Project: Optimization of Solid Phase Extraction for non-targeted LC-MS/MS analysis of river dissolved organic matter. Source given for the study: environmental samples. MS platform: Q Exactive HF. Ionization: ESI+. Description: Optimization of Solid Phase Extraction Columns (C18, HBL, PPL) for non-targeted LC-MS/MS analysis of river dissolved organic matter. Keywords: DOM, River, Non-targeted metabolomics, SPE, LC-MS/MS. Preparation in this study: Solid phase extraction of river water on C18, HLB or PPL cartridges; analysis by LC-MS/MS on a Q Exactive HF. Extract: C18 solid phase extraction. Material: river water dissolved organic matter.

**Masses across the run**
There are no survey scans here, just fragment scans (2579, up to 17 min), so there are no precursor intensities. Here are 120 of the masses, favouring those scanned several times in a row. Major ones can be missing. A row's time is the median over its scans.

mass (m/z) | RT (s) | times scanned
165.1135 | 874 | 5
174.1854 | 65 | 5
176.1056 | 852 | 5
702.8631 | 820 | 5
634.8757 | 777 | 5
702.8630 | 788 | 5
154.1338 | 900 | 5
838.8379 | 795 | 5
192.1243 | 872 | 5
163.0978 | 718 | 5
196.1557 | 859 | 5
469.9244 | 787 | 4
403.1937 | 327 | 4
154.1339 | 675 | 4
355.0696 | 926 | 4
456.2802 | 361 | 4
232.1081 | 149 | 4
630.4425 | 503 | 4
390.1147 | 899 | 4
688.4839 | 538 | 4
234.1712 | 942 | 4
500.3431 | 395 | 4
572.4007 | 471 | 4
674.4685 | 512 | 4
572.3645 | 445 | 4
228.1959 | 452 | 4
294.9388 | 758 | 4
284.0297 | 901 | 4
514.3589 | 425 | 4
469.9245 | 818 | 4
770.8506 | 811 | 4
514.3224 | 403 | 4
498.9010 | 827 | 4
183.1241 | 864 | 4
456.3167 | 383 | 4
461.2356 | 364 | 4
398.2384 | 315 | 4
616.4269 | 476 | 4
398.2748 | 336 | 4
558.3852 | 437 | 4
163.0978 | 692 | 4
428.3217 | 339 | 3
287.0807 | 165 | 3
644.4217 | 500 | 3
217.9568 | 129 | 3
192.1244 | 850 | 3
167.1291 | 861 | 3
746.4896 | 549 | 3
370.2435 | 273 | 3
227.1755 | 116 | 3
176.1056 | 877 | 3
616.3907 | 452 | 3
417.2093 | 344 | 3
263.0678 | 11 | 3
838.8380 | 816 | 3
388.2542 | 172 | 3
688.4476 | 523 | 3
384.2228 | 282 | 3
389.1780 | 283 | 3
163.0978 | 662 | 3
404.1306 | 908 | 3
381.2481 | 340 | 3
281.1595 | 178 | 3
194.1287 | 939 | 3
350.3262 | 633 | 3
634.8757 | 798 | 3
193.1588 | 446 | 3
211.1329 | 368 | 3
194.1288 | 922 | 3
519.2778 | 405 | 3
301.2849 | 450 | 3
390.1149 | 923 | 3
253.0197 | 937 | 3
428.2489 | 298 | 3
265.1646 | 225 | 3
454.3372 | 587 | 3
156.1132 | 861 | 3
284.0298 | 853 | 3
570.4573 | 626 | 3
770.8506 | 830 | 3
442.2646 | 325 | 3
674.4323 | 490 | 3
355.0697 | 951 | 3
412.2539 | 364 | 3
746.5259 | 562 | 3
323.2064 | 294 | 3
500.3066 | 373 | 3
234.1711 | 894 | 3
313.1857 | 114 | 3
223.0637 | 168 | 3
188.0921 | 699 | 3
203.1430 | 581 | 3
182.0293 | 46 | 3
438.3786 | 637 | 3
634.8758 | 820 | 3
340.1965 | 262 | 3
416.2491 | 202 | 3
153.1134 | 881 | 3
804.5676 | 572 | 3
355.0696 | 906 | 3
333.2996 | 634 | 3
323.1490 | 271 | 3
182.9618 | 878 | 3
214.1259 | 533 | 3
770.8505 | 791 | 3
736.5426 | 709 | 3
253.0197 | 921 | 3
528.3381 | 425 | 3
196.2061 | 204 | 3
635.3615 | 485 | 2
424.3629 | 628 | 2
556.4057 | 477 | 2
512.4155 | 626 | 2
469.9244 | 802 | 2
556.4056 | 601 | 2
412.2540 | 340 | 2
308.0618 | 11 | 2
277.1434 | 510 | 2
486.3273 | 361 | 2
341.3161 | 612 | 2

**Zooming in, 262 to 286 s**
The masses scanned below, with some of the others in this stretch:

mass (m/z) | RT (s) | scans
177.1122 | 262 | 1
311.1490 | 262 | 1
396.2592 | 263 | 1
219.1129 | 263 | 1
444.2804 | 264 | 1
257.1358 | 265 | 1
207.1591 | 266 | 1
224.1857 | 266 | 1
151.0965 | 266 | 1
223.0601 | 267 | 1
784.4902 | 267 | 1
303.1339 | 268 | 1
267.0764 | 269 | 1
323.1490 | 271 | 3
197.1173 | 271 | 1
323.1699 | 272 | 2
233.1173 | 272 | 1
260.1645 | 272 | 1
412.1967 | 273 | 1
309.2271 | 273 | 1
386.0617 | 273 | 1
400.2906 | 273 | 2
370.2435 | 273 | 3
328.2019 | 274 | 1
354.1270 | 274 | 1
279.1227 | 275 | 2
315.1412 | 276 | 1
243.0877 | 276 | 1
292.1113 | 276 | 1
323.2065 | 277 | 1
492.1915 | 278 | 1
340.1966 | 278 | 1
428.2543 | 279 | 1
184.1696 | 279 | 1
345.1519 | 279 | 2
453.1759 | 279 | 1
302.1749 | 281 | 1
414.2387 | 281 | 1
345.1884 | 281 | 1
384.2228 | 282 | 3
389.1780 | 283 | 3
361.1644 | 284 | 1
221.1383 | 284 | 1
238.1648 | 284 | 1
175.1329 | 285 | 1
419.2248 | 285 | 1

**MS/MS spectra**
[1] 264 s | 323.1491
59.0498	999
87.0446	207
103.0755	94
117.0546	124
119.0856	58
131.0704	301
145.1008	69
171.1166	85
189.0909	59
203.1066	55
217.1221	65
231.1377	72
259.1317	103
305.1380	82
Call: Ion C17H23O6+, likely [M+H]+ of C17H22O6; structure open.
Fragment ions: m/z 59.0498 C3H7O+; m/z 87.0446 C4H7O2+; m/z 103.0755 C5H11O2+; m/z 117.0546 C5H9O3+; m/z 119.0856 C9H11+; m/z 131.0704 C6H11O3+; m/z 145.1008 C11H13+; m/z 171.1166 C13H15+; m/z 189.0909 C12H13O2+; m/z 203.1066 C13H15O2+; m/z 217.1221 C14H17O2+; m/z 231.1377 C15H19O2+; m/z 305.1380 C17H21O5+

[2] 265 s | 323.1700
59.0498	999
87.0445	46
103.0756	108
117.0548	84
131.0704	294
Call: Ion C14H27O8+, likely [M+H]+ of C14H26O8; structure open.
Fragment ions: m/z 59.0498 C3H7O+; m/z 87.0445 C4H7O2+; m/z 103.0756 C5H11O2+; m/z 117.0548 C5H9O3+; m/z 131.0704 C6H11O3+

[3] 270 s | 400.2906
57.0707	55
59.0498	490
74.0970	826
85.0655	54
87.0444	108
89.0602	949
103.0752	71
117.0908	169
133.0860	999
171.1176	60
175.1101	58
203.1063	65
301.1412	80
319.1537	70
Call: Best ion formula, uncertain: C18H42NO8+.
Fragment ions: m/z 57.0707 C4H9+; m/z 59.0498 C3H7O+; m/z 85.0655 C5H9O+; m/z 87.0444 C4H7O2+; m/z 89.0602 C4H9O2+; m/z 103.0752 C5H11O2+; m/z 117.0908 C6H13O2+; m/z 133.0860 C6H13O3+; m/z 171.1176 C13H15+; m/z 203.1063 C13H15O2+

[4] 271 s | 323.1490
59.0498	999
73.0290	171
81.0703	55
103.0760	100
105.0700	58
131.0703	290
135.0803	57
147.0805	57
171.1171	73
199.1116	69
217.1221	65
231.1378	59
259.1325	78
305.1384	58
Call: Ion C17H23O6+, likely [M+H]+ of C17H22O6; structure open.
Fragment ions: m/z 59.0498 C3H7O+; m/z 73.0290 C3H5O2+; m/z 81.0703 C6H9+; m/z 103.0760 C5H11O2+; m/z 105.0700 C8H9+; m/z 131.0703 C6H11O3+; m/z 135.0803 C9H11O+; m/z 147.0805 C10H11O+; m/z 171.1171 C13H15+; m/z 199.1116 C14H15O+; m/z 217.1221 C14H17O2+; m/z 231.1378 C15H19O2+; m/z 259.1325 C16H19O3+; m/z 305.1384 C17H21O5+

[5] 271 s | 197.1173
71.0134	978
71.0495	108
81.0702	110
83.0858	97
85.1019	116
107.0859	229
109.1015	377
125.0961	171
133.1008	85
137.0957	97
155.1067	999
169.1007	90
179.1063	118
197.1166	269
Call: Ion C11H17O3+, likely [M+H]+ of C11H16O3; structure open.
Fragment ions: m/z 71.0134 C3H3O2+; m/z 71.0495 C4H7O+; m/z 81.0702 C6H9+; m/z 83.0858 C6H11+; m/z 85.1019 C6H13+; m/z 107.0859 C8H11+; m/z 109.1015 C8H13+; m/z 125.0961 C8H13O+; m/z 133.1008 C10H13+; m/z 137.0957 C9H13O+; m/z 155.1067 C9H15O2+; m/z 179.1063 C11H15O2+; m/z 197.1166 C11H17O3+ precursor

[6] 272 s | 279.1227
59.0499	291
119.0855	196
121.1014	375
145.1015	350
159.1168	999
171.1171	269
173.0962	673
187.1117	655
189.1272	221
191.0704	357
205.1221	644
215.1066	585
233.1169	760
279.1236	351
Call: Ion C15H19O5+, likely [M+H]+ of C15H18O5; structure open.
Fragment ions: m/z 59.0499 C3H7O+; m/z 119.0855 C9H11+; m/z 121.1014 C9H13+; m/z 145.1015 C11H13+; m/z 159.1168 C12H15+; m/z 171.1171 C13H15+; m/z 173.0962 C12H13O+; m/z 187.1117 C13H15O+; m/z 189.1272 C13H17O+; m/z 191.0704 C11H11O3+; m/z 205.1221 C13H17O2+; m/z 215.1066 C14H15O2+; m/z 233.1169 C14H17O3+; m/z 279.1236 C15H19O5+ precursor

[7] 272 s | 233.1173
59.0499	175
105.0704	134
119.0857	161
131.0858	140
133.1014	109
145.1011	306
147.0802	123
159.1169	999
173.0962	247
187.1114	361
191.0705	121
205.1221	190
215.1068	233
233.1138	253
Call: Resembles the [M+H-H2O]+ spectrum of parthenolide (C=C1C(=O)OC2C1CCC(C)=CCCC1(C)OC21, m/z 231.1380); the precursor differs by +O -CH2. That gives C14H17O3+. The formula is firmer than the structure.
Fragment ions: m/z 105.0704 C8H9+; m/z 119.0857 C9H11+; m/z 131.0858 C10H11+; m/z 133.1014 C10H13+; m/z 145.1011 C11H13+; m/z 147.0802 C10H11O+; m/z 159.1169 C12H15+; m/z 173.0962 C12H13O+; m/z 187.1114 C13H15O+; m/z 191.0705 C11H11O3+; m/z 205.1221 C13H17O2+; m/z 215.1068 C14H15O2+

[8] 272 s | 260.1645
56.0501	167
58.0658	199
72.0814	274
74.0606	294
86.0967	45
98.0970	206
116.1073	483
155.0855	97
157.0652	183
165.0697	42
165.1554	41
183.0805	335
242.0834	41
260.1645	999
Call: Ion C16H22NO2+, likely [M+H]+ of C16H21NO2; structure open.
Fragment ions: m/z 56.0501 C3H6N+; m/z 58.0658 C3H8N+; m/z 72.0814 C4H10N+; m/z 74.0606 C3H8NO+; m/z 86.0967 C5H12N+; m/z 98.0970 C6H12N+; m/z 116.1073 C6H14NO+; m/z 155.0855 C12H11+; m/z 157.0652 C11H9O+; m/z 165.0697 C13H9+; m/z 183.0805 C13H11O+; m/z 260.1645 C16H22NO2+ precursor

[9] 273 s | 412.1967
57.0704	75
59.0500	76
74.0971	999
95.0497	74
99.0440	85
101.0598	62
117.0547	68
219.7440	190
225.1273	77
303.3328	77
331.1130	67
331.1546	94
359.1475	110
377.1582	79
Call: By mass alone: 117.0547 C5H9O3+, 101.0598 C5H9O2+, 99.0440 C5H7O2+, 95.0497 C6H7O+.

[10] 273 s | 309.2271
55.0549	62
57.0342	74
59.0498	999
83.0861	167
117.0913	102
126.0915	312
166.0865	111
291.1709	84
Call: Ion C15H33O6+, likely [M+H]+ of C15H32O6; structure open.
Fragment ions: m/z 55.0549 C4H7+; m/z 57.0342 C3H5O+; m/z 59.0498 C3H7O+; m/z 83.0861 C6H11+; m/z 117.0913 C6H13O2+

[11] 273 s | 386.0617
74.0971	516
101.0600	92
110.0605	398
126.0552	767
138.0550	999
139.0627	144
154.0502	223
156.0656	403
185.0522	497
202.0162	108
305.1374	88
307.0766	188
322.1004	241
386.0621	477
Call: Ion C15H14F2N3O5S+, likely [M+H]+ of C15H13F2N3O5S; structure open. Class: Benzimidazoles.
Fragment ions: m/z 101.0600 C5H9O2+; m/z 126.0552 C6H8NO2+; m/z 138.0550 C7H8NO2+; m/z 139.0627 C7H9NO2+•; m/z 185.0522 C8H7F2N2O+; m/z 307.0766 C14H11F2N3O3+•; m/z 322.1004 C15H14F2N3O3+; m/z 386.0621 C15H14F2N3O5S+ precursor
Possible structures for C15H13F2N3O5S [M+H]+ (probability): COc1c(CS(=O)(=O)c2nc3ccc(OC(F)F)cc3[nH]2)[nH]ccc1=O (in silico), p=0.18; not listed, p=0.82

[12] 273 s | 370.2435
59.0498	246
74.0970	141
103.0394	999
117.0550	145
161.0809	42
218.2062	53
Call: Ion C16H36NO8+, likely [M+NH4]+ of C16H32O8; structure open.
Fragment ions: m/z 59.0498 C3H7O+; m/z 103.0394 C4H7O3+; m/z 117.0550 C5H9O3+; m/z 161.0809 C7H13O4+
Possible structures for C16H32O8 [M+NH4]+ (probability): CC(C)(C)OC(=O)COCCOCCOCCOCCOCCO, p=0.19; not listed, p=0.81

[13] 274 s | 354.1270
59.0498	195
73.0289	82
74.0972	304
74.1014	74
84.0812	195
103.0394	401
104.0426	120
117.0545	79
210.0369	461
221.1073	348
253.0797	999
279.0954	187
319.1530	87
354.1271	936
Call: Ion C19H20N3O2S+, likely [M+H]+ of C19H19N3O2S; structure open. Class: Benzothiazepines.
Fragment ions: m/z 59.0498 C3H7O+; m/z 73.0289 C3H5O2+; m/z 74.0972 C4H12N+; m/z 84.0812 C5H10N+; m/z 210.0369 C13H8NS+; m/z 221.1073 C15H13N2+; m/z 253.0797 C15H13N2S+; m/z 279.0954 C17H15N2S+; m/z 354.1271 C19H20N3O2S+ precursor
Possible structures for C19H19N3O2S [M+H]+ (probability): O=C(O)CN1CCN(C2=Nc3ccccc3Sc3ccccc32)CC1 (in silico), p=0.20; not listed, p=0.80

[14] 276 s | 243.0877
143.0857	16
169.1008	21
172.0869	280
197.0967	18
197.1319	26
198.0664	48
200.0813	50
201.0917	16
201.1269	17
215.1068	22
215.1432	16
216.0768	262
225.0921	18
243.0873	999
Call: [M+H]+ of C12H10N4O2; best candidate, uncertain: lumichrome, Cc1cc2nc3[nH]c(=O)[nH]c(=O)c3nc2cc1C. Class: Pteridines and derivatives.
Fragment ions: m/z 172.0869 C10H10N3+; m/z 198.0664 C11H8N3O+; m/z 200.0813 C11H10N3O+; m/z 216.0768 C11H10N3O2+; m/z 243.0873 C12H11N4O2+ precursor
Possible structures for C12H10N4O2 [M+H]+ (probability): lumichrome, Cc1cc2nc3[nH]c(=O)[nH]c(=O)c3nc2cc1C, p=0.67; 8,9-dimethyl-1H-pyrimido[5,4-c]cinnoline-2,4-dione, Cc1cc2nnc3c(=O)[nH]c(=O)[nH]c3c2cc1C, p=0.07; not listed, p=0.26

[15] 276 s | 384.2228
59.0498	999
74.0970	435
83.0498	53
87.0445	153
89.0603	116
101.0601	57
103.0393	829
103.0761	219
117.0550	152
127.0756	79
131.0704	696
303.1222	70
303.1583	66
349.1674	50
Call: Composition C16H34NO9+; not identified further. Class: Carboxylic acids and derivatives.
Fragment ions: m/z 59.0498 C3H7O+; m/z 83.0498 C5H7O+; m/z 87.0445 C4H7O2+; m/z 89.0603 C4H9O2+; m/z 101.0601 C5H9O2+; m/z 103.0393 C4H7O3+; m/z 103.0761 C5H11O2+; m/z 117.0550 C5H9O3+; m/z 127.0756 C7H11O2+; m/z 131.0704 C6H11O3+

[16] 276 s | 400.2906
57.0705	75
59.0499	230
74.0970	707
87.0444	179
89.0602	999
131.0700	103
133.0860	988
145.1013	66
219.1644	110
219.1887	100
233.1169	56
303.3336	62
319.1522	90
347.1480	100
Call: Best ion formula, uncertain: C18H42NO8+.
Fragment ions: m/z 57.0705 C4H9+; m/z 59.0499 C3H7O+; m/z 87.0444 C4H7O2+; m/z 89.0602 C4H9O2+; m/z 131.0700 C6H11O3+; m/z 133.0860 C6H13O3+; m/z 145.1013 C11H13+

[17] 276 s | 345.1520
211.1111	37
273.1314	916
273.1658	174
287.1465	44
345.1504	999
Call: Ion C14H26NaO8+, likely [M+Na]+ of C14H26O8; structure open.
Fragment ions: m/z 273.1314 C11H22NaO6+; m/z 287.1465 C12H24NaO6+; m/z 345.1504 C14H26NaO8+ precursor
Possible structures for C14H26O8 [M+Na]+ (probability): C=COCCOCCOCCOCCOCCOCC(=O)O, p=0.08; O=CCCOCCOCCOCCOCCOCCC(=O)O, p=0.08; not listed, p=0.84

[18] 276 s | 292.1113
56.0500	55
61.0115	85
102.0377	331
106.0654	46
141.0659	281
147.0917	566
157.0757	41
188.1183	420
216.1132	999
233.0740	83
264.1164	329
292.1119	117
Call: Ion C14H18N3O2S+, likely [M+H]+ of C14H17N3O2S; structure open.
Fragment ions: m/z 56.0500 C3H6N+; m/z 61.0115 C2H5S+; m/z 102.0377 C4H8NS+; m/z 106.0654 C7H8N+; m/z 141.0659 C6H9N2O2+; m/z 147.0917 C9H11N2+; m/z 157.0757 C10H9N2+; m/z 188.1183 C11H14N3+; m/z 216.1132 C12H14N3O+; m/z 233.0740 C12H13N2OS+; m/z 264.1164 C13H18N3OS+; m/z 292.1119 C14H18N3O2S+ precursor

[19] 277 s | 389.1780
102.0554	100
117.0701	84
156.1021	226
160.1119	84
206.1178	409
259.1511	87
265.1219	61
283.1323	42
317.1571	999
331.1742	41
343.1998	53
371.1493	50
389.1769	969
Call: Best ion formula, uncertain: C16H30NaO9+.
Fragment ions: m/z 117.0701 C9H9+; m/z 259.1511 C11H24NaO5+; m/z 317.1571 C13H26NaO7+; m/z 389.1769 C16H30NaO9+ precursor

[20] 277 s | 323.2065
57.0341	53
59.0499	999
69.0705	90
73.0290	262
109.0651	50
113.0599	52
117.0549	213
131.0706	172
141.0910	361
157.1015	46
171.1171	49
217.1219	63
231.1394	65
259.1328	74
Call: Ion C15H31O7+, likely [M+H]+ of C15H30O7; structure open.
Fragment ions: m/z 57.0341 C3H5O+; m/z 59.0499 C3H7O+; m/z 69.0705 C5H9+; m/z 73.0290 C3H5O2+; m/z 109.0651 C7H9O+; m/z 113.0599 C6H9O2+; m/z 117.0549 C5H9O3+; m/z 131.0706 C6H11O3+; m/z 141.0910 C8H13O2+; m/z 157.1015 C12H13+; m/z 171.1171 C13H15+

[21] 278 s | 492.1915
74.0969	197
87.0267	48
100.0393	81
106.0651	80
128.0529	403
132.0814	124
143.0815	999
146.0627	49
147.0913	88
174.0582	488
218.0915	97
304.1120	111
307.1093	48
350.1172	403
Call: [M+H]+ of C22H29N5O6S, probably CCN1CCN(C(=O)NC(C(=O)NCC2NC(C(=O)O)C(C)(C)S2)c2ccccc2)C(=O)C1=O.
Fragment ions: m/z 74.0969 C4H12N+; m/z 87.0267 C4H7S+; m/z 100.0393 C4H6NO2+; m/z 106.0651 C7H8N+; m/z 128.0529 C6H10NS+; m/z 132.0814 C9H10N+; m/z 143.0815 C6H11N2O2+ (*N1CCN(CC)C(=O)C1=O); m/z 146.0627 C6H12NOS+; m/z 147.0913 C9H11N2+; m/z 174.0582 C7H12NO2S+ (*CC1NC(C(=O)O)C(C)(C)S1); m/z 304.1120 C15H18N3O2S+; m/z 350.1172 C16H20N3O4S+ (*C(=O)NC(C(=O)NCC1NC(C(=O)O)C(C)(C)S1)c1ccccc1)
Possible structures for C22H29N5O6S [M+H]+ (probability): CCN1CCN(C(=O)NC(C(=O)NCC2NC(C(=O)O)C(C)(C)S2)c2ccccc2)C(=O)C1=O, p=0.73; not listed, p=0.27

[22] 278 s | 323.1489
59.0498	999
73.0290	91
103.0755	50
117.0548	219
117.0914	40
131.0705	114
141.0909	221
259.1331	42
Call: Ion C17H23O6+, likely [M+H]+ of C17H22O6; structure open.
Fragment ions: m/z 59.0498 C3H7O+; m/z 73.0290 C3H5O2+; m/z 103.0755 C5H11O2+; m/z 117.0548 C5H9O3+; m/z 117.0914 C6H13O2+; m/z 131.0705 C6H11O3+; m/z 141.0909 C8H13O2+; m/z 259.1331 C16H19O3+

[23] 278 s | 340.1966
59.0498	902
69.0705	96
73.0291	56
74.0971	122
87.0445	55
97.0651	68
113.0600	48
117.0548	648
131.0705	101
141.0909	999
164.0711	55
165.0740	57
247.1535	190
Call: Appears at about the same time as scan 17, and the two masses fit one molecule, C14H26O8, as [M+Na]+ there and [M+NH4]+ here. That would make the ion C14H30NO8+.
Fragment ions: m/z 59.0498 C3H7O+; m/z 69.0705 C5H9+; m/z 73.0291 C3H5O2+; m/z 87.0445 C4H7O2+; m/z 97.0651 C6H9O+; m/z 113.0600 C6H9O2+; m/z 117.0548 C5H9O3+; m/z 131.0705 C6H11O3+; m/z 141.0909 C8H13O2+; m/z 164.0711 C9H10NO2+; m/z 247.1535 C12H23O5+

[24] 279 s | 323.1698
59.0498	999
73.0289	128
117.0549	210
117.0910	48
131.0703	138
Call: Ion C14H27O8+, likely [M+H]+ of C14H26O8; structure open.
Fragment ions: m/z 59.0498 C3H7O+; m/z 73.0289 C3H5O2+; m/z 117.0549 C5H9O3+; m/z 117.0910 C6H13O2+; m/z 131.0703 C6H11O3+

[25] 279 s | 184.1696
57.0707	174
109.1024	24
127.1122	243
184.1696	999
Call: Composition C11H22NO+; not identified further.
Fragment ions: m/z 57.0707 C4H9+; m/z 127.1122 C8H15O+; m/z 184.1696 C11H22NO+ precursor

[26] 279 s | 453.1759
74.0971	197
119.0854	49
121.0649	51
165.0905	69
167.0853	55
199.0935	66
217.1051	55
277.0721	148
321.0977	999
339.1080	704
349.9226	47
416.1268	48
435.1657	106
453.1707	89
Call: Losses from the precursor: H2O to 435.1657. By mass alone: 121.0649 C8H9O+.

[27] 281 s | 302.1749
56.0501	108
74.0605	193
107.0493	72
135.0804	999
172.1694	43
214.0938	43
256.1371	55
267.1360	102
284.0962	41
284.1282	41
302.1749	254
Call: [M+H]+ of C18H23NO3, probably 4-[2-[4-(3-amino-2-hydroxypropoxy)phenyl]propan-2-yl]phenol, CC(C)(c1ccc(O)cc1)c1ccc(OCC(O)CN)cc1.
Fragment ions: m/z 56.0501 C3H6N+; m/z 74.0605 C3H8NO+; m/z 107.0493 C7H7O+; m/z 135.0804 C9H11O+ (*C(C)(C)c1ccc(O)cc1); m/z 302.1749 C18H24NO3+ precursor
Possible structures for C18H23NO3 [M+H]+ (probability): 4-[2-[4-(3-amino-2-hydroxypropoxy)phenyl]propan-2-yl]phenol, CC(C)(c1ccc(O)cc1)c1ccc(OCC(O)CN)cc1, p=0.72; not listed, p=0.28

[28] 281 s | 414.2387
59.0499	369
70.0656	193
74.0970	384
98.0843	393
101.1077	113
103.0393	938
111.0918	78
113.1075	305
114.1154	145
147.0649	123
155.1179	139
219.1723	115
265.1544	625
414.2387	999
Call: Ion C23H32N3O4+, likely [M+H]+ of C23H31N3O4; structure open. Class: Phenol ethers.
Fragment ions: m/z 59.0499 C3H7O+; m/z 70.0656 C4H8N+; m/z 74.0970 C4H12N+; m/z 101.1077 C5H13N2+; m/z 103.0393 C4H7O3+; m/z 111.0918 C6H11N2+; m/z 113.1075 C6H13N2+; m/z 147.0649 C6H11O4+; m/z 155.1179 C8H15N2O+; m/z 219.1723 C13H21N3+•; m/z 265.1544 C14H21N2O3+; m/z 414.2387 C23H32N3O4+ precursor

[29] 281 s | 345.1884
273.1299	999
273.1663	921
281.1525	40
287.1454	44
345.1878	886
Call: Appears at about the same time as scan 20, and together they fit one molecule, C15H30O7, as [M+H]+ there and [M+Na]+ here. The ion is then C15H30NaO7+.

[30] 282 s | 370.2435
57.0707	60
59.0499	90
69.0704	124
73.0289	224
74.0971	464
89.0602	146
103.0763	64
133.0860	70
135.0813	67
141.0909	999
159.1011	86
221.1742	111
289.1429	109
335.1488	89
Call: Composition C16H36NO8+; not identified further. Class: Carboxylic acids and derivatives. This scan alone may not settle the call.
Fragment ions: m/z 57.0707 C4H9+; m/z 59.0499 C3H7O+; m/z 69.0704 C5H9+; m/z 73.0289 C3H5O2+; m/z 89.0602 C4H9O2+; m/z 103.0763 C5H11O2+; m/z 133.0860 C6H13O3+; m/z 135.0813 C9H11O+; m/z 141.0909 C8H13O2+; m/z 159.1011 C8H15O3+; m/z 221.1742 C11H25O4+

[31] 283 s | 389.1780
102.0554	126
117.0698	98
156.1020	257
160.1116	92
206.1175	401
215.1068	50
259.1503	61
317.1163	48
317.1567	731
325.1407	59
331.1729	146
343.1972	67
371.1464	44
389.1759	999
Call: By mass alone: 156.1020 C8H14NO2+, 117.0698 C9H9+, 102.0554 C4H8NO2+.

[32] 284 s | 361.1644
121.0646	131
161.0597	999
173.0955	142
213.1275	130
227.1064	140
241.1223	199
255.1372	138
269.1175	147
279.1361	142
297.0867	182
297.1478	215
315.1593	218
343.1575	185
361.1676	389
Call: Ion C20H25O6+, likely [M+H]+ of C20H24O6; structure open.
Fragment ions: m/z 121.0646 C8H9O+; m/z 161.0597 C10H9O2+; m/z 173.0955 C12H13O+; m/z 213.1275 C15H17O+; m/z 227.1064 C15H15O2+; m/z 241.1223 C16H17O2+; m/z 255.1372 C17H19O2+; m/z 269.1175 C17H17O3+; m/z 297.1478 C19H21O3+; m/z 315.1593 C19H23O4+; m/z 361.1676 C20H25O6+ precursor
Possible structures for C20H24O6 [M+H]+ (probability): Triptolide, CC(C)C12OC1C1OC13C1(C)CCC4=C(COC4=O)C1CC1OC13C2O, p=0.17; Quassinol, CC1=C(O)C2OC3(O)C(=O)CC(C)C4CC5OC(=O)C=C1C5(C)C2C43C, p=0.04; not listed, p=0.79

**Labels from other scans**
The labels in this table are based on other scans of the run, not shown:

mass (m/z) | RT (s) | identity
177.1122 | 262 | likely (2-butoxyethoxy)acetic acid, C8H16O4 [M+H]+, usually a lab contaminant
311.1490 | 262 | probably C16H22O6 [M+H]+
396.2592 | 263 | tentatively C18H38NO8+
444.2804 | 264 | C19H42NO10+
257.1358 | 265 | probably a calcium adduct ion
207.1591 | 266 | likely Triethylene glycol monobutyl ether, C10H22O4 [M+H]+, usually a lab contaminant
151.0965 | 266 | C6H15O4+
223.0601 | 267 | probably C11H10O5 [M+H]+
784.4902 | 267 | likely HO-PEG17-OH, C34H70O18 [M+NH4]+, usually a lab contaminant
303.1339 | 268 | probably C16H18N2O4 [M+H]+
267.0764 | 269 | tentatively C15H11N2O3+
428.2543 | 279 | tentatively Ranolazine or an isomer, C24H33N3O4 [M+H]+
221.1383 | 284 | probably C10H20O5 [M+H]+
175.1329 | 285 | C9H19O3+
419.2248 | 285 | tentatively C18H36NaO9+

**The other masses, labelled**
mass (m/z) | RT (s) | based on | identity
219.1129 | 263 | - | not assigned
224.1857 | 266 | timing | probably [M+NH4]+ of the molecule that gives 207.1591 (likely Triethylene glycol monobutyl ether), usually a lab contaminant
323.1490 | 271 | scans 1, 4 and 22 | probably C17H22O6 [M+H]+
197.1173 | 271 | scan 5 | probably C11H16O3 [M+H]+
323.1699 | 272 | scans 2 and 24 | probably C14H26O8 [M+H]+
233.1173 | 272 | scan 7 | C14H17O3+
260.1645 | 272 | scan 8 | probably C16H21NO2 [M+H]+
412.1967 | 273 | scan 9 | not assigned
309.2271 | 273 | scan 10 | probably C15H32O6 [M+H]+
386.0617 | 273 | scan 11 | probably C15H13F2N3O5S [M+H]+
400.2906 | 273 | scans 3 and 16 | tentatively C18H42NO8+
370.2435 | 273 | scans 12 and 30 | probably C16H32O8 [M+NH4]+
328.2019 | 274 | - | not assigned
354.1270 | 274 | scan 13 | probably C19H19N3O2S [M+H]+
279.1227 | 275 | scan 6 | probably C15H18O5 [M+H]+
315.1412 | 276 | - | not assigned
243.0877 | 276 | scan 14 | tentatively lumichrome, C12H10N4O2 [M+H]+
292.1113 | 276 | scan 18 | probably C14H17N3O2S [M+H]+
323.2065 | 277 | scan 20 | probably C15H30O7 [M+H]+
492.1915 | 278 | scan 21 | likely CCN1CCN(C(=O)NC(C(=O)NCC2NC(C(=O)O)C(C)(C)S2)c2ccccc2)C(=O)C1=O, C22H29N5O6S [M+H]+
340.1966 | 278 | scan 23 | probably C14H26O8 [M+NH4]+, in a PEG-type series, so probably a contaminant
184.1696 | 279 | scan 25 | C11H22NO+
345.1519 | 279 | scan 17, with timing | probably [M+Na]+ of the molecule that gives 340.1966 (C14H26O8), in a PEG-type series, so probably a contaminant
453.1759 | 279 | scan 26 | not assigned
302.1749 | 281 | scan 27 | likely 4-[2-[4-(3-amino-2-hydroxypropoxy)phenyl]propan-2-yl]phenol, C18H23NO3 [M+H]+, usually a lab contaminant
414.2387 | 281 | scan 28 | probably C23H31N3O4 [M+H]+
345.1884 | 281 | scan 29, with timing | probably [M+Na]+ of the molecule that gives 323.2065 (C15H30O7)
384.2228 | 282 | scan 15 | C16H34NO9+, in a PEG-type series, so probably a contaminant
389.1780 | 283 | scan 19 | tentatively C16H30NaO9+
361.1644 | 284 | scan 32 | probably C20H24O6 [M+H]+
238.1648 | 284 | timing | probably [M+NH4]+ of the molecule that gives 221.1383 (C10H20O5)

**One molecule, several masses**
- At 266 s, 2 masses probably come from one molecule, likely Triethylene glycol monobutyl ether (C10H22O4), usually a lab contaminant: 207.1591 [M+H]+ and 224.1857 [M+NH4]+.
- At 277 s, 2 masses probably come from one molecule, C15H30O7: 323.2065 [M+H]+ and 345.1884 [M+Na]+.
- At 278 s, 2 masses probably come from one molecule, C14H26O8, in a PEG-type series, so probably a contaminant: 340.1966 [M+NH4]+ and 345.1519 [M+Na]+.
- At 284 s, 2 masses probably come from one molecule, C10H20O5: 221.1383 [M+H]+ and 238.1648 [M+NH4]+.